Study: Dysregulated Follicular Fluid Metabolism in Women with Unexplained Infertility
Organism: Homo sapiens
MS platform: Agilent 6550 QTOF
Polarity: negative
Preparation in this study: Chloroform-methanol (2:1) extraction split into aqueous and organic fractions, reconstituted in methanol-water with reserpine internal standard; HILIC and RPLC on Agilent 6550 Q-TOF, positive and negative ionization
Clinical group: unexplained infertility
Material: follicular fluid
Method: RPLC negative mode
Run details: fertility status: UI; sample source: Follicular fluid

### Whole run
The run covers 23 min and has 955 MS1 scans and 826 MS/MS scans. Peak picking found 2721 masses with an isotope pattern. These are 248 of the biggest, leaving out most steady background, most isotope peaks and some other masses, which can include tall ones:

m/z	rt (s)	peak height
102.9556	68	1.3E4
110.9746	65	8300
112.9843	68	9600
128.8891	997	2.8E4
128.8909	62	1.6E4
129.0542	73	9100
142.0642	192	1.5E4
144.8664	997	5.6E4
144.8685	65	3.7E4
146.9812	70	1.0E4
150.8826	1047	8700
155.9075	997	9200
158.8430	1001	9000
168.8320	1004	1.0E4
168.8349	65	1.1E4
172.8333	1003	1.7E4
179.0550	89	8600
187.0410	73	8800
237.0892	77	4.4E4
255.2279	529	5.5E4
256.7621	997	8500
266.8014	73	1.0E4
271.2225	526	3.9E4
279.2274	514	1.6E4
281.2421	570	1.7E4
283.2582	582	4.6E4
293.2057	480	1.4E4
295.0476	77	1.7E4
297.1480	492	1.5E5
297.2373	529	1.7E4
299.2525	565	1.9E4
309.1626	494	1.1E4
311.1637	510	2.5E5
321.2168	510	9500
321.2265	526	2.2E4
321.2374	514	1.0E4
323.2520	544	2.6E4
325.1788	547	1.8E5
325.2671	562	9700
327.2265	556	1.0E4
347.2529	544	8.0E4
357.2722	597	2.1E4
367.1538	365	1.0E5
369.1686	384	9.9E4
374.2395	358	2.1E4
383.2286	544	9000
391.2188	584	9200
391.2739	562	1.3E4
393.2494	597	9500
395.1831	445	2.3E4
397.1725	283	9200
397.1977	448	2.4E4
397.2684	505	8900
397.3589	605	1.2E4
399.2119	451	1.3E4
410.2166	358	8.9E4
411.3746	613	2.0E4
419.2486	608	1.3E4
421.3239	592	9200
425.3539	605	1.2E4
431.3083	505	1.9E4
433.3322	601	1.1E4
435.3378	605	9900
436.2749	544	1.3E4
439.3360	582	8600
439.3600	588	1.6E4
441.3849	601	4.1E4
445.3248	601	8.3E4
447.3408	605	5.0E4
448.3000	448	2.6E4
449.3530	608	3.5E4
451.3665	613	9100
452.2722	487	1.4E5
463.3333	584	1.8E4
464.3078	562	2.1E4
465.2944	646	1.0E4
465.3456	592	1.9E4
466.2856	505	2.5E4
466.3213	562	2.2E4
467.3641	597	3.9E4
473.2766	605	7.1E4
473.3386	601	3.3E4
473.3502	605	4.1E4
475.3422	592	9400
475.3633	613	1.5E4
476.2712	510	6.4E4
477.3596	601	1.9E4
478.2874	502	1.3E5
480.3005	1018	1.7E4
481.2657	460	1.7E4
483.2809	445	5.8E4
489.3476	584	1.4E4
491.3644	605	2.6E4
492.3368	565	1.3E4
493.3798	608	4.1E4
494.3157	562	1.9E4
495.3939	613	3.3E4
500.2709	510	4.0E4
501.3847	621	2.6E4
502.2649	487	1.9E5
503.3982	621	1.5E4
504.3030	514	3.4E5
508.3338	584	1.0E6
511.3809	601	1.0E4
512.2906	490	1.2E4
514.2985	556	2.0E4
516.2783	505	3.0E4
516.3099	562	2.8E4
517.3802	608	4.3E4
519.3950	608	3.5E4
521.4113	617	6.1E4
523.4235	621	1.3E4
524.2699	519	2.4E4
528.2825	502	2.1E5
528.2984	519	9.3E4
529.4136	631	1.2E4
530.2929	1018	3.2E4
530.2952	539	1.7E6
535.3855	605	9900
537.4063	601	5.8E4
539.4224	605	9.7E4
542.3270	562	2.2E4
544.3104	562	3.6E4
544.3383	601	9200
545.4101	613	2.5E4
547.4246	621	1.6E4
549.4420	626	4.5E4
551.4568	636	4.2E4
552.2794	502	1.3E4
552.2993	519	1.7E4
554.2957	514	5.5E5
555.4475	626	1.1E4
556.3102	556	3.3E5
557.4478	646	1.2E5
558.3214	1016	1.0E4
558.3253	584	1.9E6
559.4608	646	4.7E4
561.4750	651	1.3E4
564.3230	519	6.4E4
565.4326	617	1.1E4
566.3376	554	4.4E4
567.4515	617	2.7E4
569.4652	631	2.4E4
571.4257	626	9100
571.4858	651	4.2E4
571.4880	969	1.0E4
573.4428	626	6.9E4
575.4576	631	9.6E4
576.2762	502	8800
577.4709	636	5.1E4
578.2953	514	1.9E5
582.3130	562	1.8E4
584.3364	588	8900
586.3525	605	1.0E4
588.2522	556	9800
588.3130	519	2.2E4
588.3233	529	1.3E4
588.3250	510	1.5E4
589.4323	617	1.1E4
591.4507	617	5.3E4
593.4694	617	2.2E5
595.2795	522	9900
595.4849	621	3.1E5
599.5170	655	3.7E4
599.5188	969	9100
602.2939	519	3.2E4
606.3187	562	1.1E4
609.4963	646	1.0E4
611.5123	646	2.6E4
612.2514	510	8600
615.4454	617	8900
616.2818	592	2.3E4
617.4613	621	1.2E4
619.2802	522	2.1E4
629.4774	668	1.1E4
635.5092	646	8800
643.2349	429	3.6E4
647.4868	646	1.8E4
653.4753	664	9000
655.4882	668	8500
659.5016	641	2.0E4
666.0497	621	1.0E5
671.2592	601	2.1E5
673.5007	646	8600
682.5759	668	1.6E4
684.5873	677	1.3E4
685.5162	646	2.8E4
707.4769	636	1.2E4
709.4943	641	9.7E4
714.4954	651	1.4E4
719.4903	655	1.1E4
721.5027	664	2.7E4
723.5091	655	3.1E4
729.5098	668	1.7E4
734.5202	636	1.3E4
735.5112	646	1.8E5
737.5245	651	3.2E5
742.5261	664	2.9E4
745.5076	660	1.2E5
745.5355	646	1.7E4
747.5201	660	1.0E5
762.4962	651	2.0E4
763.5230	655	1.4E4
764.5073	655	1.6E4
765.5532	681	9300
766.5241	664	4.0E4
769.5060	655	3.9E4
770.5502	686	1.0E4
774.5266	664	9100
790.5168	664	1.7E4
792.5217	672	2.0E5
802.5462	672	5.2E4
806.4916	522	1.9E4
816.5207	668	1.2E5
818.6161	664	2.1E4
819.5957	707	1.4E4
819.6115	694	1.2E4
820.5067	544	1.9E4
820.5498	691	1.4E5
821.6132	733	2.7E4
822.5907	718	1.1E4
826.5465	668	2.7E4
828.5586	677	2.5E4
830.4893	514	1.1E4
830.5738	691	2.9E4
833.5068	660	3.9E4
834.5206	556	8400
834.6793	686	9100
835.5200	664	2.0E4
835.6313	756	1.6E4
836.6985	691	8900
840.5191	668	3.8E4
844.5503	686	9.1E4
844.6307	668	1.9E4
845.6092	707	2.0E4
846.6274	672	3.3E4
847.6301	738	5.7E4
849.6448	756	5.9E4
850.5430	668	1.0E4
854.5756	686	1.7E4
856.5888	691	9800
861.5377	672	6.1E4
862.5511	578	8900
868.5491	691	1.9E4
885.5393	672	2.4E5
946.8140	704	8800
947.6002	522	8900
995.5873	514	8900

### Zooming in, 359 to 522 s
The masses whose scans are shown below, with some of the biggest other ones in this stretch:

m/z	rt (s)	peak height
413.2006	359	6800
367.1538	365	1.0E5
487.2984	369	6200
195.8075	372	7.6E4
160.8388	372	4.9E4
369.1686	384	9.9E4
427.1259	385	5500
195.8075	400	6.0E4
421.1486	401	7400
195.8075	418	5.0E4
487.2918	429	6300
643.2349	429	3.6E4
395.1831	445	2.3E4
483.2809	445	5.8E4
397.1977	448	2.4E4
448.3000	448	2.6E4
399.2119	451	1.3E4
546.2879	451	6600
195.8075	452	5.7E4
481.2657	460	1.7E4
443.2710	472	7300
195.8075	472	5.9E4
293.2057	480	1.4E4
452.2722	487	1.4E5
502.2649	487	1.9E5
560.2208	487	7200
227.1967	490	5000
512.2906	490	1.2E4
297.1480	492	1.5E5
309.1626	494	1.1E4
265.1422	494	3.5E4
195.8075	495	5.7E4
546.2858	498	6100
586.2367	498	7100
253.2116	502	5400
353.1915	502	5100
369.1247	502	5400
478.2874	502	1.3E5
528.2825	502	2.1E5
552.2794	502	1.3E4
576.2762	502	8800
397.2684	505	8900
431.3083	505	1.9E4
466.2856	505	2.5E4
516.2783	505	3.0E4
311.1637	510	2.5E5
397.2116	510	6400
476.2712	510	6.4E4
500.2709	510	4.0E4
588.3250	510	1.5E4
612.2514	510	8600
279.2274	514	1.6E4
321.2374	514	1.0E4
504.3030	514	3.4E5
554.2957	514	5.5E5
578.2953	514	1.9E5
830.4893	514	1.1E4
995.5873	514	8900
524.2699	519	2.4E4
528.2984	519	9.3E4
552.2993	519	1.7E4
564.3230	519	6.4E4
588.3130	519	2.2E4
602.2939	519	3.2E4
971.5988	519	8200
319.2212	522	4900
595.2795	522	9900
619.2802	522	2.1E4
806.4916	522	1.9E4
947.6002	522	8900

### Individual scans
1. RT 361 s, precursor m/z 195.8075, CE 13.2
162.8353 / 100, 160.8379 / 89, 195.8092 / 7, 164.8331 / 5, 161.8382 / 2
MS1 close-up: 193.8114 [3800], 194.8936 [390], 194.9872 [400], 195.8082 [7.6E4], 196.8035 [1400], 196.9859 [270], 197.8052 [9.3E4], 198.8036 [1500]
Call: Reads as inorganic or metal-containing ion. Estimated probability 0.80.

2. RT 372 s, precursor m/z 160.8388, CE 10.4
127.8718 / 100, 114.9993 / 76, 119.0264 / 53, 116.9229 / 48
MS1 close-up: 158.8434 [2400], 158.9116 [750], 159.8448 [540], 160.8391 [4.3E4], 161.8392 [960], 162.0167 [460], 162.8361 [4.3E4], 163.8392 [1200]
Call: Reads as inorganic or metal-containing ion. This scan alone may not settle the call. Estimated probability 0.72.

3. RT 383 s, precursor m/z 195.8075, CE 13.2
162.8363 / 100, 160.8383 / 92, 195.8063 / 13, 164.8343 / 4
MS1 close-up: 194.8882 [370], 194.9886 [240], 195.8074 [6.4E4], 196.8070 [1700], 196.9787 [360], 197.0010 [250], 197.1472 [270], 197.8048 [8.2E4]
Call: Reads as inorganic or metal-containing ion. Estimated probability 0.80.

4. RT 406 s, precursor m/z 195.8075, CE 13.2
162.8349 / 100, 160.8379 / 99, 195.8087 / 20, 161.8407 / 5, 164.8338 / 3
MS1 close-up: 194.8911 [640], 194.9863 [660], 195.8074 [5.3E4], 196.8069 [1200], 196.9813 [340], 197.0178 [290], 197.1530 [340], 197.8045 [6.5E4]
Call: Reads as inorganic or metal-containing ion. Estimated probability 0.80.

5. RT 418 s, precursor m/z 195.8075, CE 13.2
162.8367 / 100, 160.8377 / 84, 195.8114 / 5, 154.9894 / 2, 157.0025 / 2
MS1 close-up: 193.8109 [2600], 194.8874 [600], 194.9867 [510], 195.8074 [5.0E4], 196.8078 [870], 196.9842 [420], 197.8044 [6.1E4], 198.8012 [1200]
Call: Reads as inorganic or metal-containing ion. Estimated probability 0.80.

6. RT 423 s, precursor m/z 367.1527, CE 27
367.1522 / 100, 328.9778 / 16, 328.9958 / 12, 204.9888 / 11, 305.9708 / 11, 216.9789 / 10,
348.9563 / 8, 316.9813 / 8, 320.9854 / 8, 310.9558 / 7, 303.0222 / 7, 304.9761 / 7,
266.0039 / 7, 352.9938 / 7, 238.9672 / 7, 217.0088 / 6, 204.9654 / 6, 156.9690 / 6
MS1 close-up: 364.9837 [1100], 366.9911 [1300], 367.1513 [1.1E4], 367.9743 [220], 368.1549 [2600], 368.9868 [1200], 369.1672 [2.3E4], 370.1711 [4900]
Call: Best ion formula, uncertain: C22H23O5-.

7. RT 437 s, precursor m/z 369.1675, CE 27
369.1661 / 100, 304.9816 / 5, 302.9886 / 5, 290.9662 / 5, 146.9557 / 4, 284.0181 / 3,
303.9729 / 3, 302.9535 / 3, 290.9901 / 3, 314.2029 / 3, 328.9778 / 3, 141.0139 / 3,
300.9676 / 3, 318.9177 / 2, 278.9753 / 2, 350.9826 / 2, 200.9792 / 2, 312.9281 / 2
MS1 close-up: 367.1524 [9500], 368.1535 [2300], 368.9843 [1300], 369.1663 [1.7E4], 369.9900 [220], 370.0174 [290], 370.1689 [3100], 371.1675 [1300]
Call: Best ion formula, uncertain: C22H25O5-.

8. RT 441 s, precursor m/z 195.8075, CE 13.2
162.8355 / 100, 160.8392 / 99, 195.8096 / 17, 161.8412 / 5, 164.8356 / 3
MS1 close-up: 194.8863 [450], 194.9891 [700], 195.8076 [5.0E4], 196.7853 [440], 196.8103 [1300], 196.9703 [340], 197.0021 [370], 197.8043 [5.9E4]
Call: Reads as inorganic or metal-containing ion. Estimated probability 0.80.

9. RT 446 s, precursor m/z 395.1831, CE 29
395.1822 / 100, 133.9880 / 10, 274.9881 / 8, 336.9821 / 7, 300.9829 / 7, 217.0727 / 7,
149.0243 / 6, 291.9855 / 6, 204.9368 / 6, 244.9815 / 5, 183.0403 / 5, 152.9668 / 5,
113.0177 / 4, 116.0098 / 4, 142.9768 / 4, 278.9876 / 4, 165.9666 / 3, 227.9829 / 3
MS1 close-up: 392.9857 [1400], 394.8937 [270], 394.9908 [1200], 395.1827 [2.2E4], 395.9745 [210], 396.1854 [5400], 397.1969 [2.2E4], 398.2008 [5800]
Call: Best ion formula, uncertain: C24H27O5-.

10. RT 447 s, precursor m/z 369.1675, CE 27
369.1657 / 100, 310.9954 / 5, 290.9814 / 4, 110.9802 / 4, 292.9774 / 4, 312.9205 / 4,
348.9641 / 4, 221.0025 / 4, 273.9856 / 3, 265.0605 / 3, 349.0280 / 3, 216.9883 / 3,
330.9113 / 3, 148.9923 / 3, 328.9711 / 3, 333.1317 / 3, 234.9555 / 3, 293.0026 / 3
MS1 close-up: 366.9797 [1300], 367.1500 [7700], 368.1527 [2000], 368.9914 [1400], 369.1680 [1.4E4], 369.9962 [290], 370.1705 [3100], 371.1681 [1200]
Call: Best ion formula, uncertain: C22H25O5-.

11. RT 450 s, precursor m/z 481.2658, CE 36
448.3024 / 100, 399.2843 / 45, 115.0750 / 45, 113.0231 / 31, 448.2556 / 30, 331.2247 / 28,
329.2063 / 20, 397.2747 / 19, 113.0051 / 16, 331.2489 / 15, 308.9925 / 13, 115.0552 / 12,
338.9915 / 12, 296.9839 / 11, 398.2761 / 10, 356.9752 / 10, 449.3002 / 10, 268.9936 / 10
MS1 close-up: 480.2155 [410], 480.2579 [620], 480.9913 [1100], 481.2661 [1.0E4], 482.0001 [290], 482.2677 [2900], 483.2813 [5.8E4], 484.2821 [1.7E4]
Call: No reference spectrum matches. Formula: undetermined.

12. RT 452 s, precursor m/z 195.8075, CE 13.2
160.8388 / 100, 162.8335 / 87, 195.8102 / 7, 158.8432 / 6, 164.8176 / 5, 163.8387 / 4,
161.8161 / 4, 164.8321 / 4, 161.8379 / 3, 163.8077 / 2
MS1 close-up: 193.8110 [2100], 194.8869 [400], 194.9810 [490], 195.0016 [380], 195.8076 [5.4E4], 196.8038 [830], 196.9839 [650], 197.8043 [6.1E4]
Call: Reads as inorganic or metal-containing ion. Estimated probability 0.80.

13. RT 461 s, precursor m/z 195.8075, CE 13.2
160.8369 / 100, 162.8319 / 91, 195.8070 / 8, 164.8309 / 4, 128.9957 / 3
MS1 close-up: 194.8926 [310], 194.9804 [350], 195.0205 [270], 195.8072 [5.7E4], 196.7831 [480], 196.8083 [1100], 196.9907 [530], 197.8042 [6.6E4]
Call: Reads as inorganic or metal-containing ion. Estimated probability 0.80.

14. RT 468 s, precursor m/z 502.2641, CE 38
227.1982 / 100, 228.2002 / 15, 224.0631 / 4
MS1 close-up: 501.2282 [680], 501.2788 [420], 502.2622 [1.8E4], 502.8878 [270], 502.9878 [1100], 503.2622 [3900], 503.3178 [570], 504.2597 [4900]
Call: Best ion formula, uncertain: C22H46ClNO7P-. This scan alone may not settle the call. Some main peaks are unassigned, so the spectrum may be mixed.

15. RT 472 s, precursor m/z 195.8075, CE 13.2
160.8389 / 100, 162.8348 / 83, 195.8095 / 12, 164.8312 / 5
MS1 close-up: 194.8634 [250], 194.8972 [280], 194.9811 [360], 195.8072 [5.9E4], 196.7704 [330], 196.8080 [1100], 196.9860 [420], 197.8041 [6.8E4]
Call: Reads as inorganic or metal-containing ion. Estimated probability 0.80.

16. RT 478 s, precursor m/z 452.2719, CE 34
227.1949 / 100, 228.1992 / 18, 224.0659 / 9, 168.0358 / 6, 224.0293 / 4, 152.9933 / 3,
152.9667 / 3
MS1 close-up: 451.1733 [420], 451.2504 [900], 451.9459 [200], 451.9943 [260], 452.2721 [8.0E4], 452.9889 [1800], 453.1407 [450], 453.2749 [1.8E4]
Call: Ion formula C21H43NO7P-; adduct and structure open.

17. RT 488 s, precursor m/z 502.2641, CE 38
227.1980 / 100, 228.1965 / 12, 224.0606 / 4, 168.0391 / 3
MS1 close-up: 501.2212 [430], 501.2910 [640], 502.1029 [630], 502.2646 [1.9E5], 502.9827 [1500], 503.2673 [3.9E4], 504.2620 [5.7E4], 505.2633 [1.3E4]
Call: Ion formula C22H46ClNO7P-; adduct and structure open. Some main peaks are unassigned, so the spectrum may be mixed.

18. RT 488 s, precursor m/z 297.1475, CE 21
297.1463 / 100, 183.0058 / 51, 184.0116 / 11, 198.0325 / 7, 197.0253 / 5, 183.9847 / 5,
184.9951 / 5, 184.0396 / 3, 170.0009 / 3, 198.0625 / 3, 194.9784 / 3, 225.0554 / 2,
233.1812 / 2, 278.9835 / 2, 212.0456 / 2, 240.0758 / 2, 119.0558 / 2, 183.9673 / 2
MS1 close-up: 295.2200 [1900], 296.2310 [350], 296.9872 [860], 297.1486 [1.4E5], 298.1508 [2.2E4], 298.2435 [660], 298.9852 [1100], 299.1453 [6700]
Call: Ion formula C19H21O3-; adduct and structure open. This scan alone may not settle the call.

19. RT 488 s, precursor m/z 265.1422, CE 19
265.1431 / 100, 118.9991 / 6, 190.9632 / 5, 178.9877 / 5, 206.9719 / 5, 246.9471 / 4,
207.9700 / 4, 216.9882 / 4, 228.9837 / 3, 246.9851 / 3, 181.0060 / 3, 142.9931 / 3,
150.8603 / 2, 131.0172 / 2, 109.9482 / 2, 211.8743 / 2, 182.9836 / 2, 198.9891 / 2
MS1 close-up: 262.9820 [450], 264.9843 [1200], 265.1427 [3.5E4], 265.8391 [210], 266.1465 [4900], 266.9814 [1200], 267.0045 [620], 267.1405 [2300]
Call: Best ion formula, uncertain: C15H21O4-.

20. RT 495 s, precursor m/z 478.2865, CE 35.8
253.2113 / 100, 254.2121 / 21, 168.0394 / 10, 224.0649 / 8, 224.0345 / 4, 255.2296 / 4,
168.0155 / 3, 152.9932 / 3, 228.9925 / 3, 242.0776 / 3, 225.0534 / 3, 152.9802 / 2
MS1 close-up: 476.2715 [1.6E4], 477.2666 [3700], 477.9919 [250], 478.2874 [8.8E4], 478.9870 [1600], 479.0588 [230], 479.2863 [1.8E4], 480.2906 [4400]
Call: C23H45NO7P-; most likely C23H46NO7P as [M-H]-. No structure assigned.

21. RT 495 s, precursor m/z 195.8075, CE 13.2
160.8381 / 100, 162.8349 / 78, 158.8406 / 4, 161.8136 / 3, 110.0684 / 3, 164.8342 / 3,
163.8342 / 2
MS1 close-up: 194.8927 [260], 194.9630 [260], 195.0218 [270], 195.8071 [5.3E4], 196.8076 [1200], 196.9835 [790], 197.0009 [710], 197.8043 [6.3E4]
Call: Reads as inorganic or metal-containing ion. Estimated probability 0.80.

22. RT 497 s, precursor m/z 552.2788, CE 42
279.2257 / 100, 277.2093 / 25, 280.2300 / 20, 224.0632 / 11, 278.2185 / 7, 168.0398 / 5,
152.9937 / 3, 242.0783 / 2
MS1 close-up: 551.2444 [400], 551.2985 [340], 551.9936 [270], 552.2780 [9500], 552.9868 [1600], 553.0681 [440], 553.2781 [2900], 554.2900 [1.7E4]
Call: Best ion formula, uncertain: C24H49ClNNaO7P-. Another ion of the same compound would help confirm this.

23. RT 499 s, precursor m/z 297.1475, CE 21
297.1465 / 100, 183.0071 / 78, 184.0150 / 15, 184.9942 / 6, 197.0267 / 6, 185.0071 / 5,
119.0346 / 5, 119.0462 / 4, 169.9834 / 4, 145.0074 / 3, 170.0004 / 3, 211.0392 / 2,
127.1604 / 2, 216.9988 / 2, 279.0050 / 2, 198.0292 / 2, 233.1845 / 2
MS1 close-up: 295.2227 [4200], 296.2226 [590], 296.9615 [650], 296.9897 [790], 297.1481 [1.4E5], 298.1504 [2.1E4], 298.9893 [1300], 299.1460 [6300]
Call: Ion formula C19H21O3-; adduct and structure open. This scan alone may not settle the call. Estimated probability 0.94.

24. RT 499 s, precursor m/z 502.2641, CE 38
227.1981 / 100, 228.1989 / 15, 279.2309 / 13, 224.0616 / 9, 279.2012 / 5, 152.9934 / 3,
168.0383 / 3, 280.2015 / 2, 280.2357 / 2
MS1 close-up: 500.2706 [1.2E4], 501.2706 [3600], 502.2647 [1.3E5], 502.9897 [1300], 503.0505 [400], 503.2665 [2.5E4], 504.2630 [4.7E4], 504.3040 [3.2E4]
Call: Ion formula C22H46ClNO7P-; adduct and structure open. Some main peaks are unassigned, so the spectrum may be mixed.

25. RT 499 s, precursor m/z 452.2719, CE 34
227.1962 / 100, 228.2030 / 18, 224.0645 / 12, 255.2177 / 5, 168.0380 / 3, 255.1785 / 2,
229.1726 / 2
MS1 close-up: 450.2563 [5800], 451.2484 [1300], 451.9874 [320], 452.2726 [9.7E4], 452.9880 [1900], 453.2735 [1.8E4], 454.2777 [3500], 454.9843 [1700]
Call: Ion formula C21H43NO7P-; adduct and structure open. Some main peaks are unassigned, so the spectrum may be mixed.

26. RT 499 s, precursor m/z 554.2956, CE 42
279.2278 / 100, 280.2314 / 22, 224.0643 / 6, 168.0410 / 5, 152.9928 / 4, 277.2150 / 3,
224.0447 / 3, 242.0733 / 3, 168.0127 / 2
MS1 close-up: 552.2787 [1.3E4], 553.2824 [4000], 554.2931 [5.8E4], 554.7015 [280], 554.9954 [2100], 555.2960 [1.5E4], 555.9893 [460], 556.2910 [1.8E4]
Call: Best ion formula, uncertain: C26H50ClNO7P-. This scan alone may not settle the call. Some main peaks are unassigned, so the spectrum may be mixed.

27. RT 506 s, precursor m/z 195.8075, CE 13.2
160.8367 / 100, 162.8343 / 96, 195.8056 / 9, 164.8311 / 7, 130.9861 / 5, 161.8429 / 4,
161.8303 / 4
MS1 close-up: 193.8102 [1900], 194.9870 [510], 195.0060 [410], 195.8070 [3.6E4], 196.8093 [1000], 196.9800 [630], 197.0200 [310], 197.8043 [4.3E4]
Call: Reads as inorganic or metal-containing ion. Estimated probability 0.80.

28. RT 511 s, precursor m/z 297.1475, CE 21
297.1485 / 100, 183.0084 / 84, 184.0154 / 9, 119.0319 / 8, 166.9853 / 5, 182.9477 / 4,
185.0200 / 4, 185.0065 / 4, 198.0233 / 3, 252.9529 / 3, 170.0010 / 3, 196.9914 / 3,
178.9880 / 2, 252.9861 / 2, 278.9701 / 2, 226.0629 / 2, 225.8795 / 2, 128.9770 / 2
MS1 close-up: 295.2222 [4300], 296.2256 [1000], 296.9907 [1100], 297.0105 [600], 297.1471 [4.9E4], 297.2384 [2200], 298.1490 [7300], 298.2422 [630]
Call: Best ion formula, uncertain: C19H21O3-. This scan alone may not settle the call.

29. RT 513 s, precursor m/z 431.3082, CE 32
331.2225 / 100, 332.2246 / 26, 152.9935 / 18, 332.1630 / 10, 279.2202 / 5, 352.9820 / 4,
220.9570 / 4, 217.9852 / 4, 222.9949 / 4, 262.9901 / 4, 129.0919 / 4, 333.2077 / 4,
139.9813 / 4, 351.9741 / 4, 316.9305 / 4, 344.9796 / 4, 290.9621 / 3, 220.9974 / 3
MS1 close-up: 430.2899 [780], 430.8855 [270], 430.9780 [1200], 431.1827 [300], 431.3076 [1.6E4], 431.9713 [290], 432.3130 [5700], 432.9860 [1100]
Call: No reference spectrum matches. Formula candidates: C22H43N2O6- 0.13.

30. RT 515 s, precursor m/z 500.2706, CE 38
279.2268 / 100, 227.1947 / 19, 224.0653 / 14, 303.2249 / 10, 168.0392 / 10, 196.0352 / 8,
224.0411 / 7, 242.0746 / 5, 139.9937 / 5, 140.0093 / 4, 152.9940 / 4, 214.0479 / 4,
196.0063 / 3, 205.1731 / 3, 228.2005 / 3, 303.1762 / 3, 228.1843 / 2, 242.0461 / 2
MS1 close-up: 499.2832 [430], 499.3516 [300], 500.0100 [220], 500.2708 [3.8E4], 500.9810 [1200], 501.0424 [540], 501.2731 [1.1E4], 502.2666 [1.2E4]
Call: A weak lead: LPE 18:1, C23H46NO7P, [M+Na-2H]-. Another ion of the same compound would help confirm this. Estimated probability 0.58.

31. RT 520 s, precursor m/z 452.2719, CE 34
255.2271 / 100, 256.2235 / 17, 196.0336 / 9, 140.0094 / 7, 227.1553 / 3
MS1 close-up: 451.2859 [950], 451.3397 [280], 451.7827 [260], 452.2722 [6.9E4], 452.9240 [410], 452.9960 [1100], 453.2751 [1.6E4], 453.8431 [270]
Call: Ion formula C21H43NO7P-; adduct and structure open. This scan alone may not settle the call.

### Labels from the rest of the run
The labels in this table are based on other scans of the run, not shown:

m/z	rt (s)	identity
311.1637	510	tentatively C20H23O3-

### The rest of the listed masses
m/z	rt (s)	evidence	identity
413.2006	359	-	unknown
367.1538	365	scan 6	tentatively C22H23O5-
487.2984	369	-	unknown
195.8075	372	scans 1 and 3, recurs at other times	probably an inorganic or metal-containing ion (perhaps background, or a peak's tail)
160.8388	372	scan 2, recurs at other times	probably an inorganic or metal-containing ion (perhaps background, or a peak's tail)
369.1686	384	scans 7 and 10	tentatively C22H25O5-
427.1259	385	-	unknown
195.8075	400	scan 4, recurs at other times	probably an inorganic or metal-containing ion (perhaps background, or a peak's tail)
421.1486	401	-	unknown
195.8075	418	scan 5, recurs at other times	probably an inorganic or metal-containing ion (perhaps background, or a peak's tail)
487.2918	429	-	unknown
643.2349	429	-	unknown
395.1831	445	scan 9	tentatively C24H27O5-
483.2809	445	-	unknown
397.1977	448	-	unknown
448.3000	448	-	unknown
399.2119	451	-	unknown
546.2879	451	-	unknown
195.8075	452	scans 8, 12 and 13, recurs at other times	probably an inorganic or metal-containing ion (perhaps background, or a peak's tail)
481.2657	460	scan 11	unknown
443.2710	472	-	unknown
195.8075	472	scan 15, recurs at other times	probably an inorganic or metal-containing ion (perhaps background, or a peak's tail)
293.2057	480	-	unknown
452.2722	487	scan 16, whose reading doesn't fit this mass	unknown
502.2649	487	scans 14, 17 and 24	tentatively C22H46ClNO7P- (the spectrum may be mixed)
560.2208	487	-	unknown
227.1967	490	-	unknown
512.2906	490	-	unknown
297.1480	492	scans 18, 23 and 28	probably C19H21O3-
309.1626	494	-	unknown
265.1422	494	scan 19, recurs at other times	tentatively C15H21O4- (perhaps background, or a peak's tail)
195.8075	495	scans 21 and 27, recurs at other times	probably an inorganic or metal-containing ion (perhaps background, or a peak's tail)
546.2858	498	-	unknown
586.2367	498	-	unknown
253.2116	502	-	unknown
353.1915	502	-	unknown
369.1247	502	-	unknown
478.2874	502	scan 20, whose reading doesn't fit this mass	unknown
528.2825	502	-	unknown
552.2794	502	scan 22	tentatively C24H49ClNNaO7P-
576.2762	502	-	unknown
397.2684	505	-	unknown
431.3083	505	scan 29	unknown
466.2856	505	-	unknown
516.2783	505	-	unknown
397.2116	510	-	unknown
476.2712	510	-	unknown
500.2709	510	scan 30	tentatively LPE 18:1, C23H46NO7P [M+Na-2H]-
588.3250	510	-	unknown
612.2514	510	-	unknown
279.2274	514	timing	probably an in-source fragment of the molecule that gives 500.2709 (tentatively LPE 18:1)
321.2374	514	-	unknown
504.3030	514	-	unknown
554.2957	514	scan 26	tentatively C26H50ClNO7P- (the spectrum may be mixed)
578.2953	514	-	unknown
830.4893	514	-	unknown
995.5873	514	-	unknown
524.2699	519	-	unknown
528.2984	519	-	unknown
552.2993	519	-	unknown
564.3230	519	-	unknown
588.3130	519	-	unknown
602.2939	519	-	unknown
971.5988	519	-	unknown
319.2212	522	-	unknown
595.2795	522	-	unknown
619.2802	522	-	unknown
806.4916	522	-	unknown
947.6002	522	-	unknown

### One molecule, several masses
- At 510 s, 2 masses probably come from one molecule, tentatively LPE 18:1 (C23H46NO7P): 500.2709 [M+Na-2H]- and 279.2274 fragment.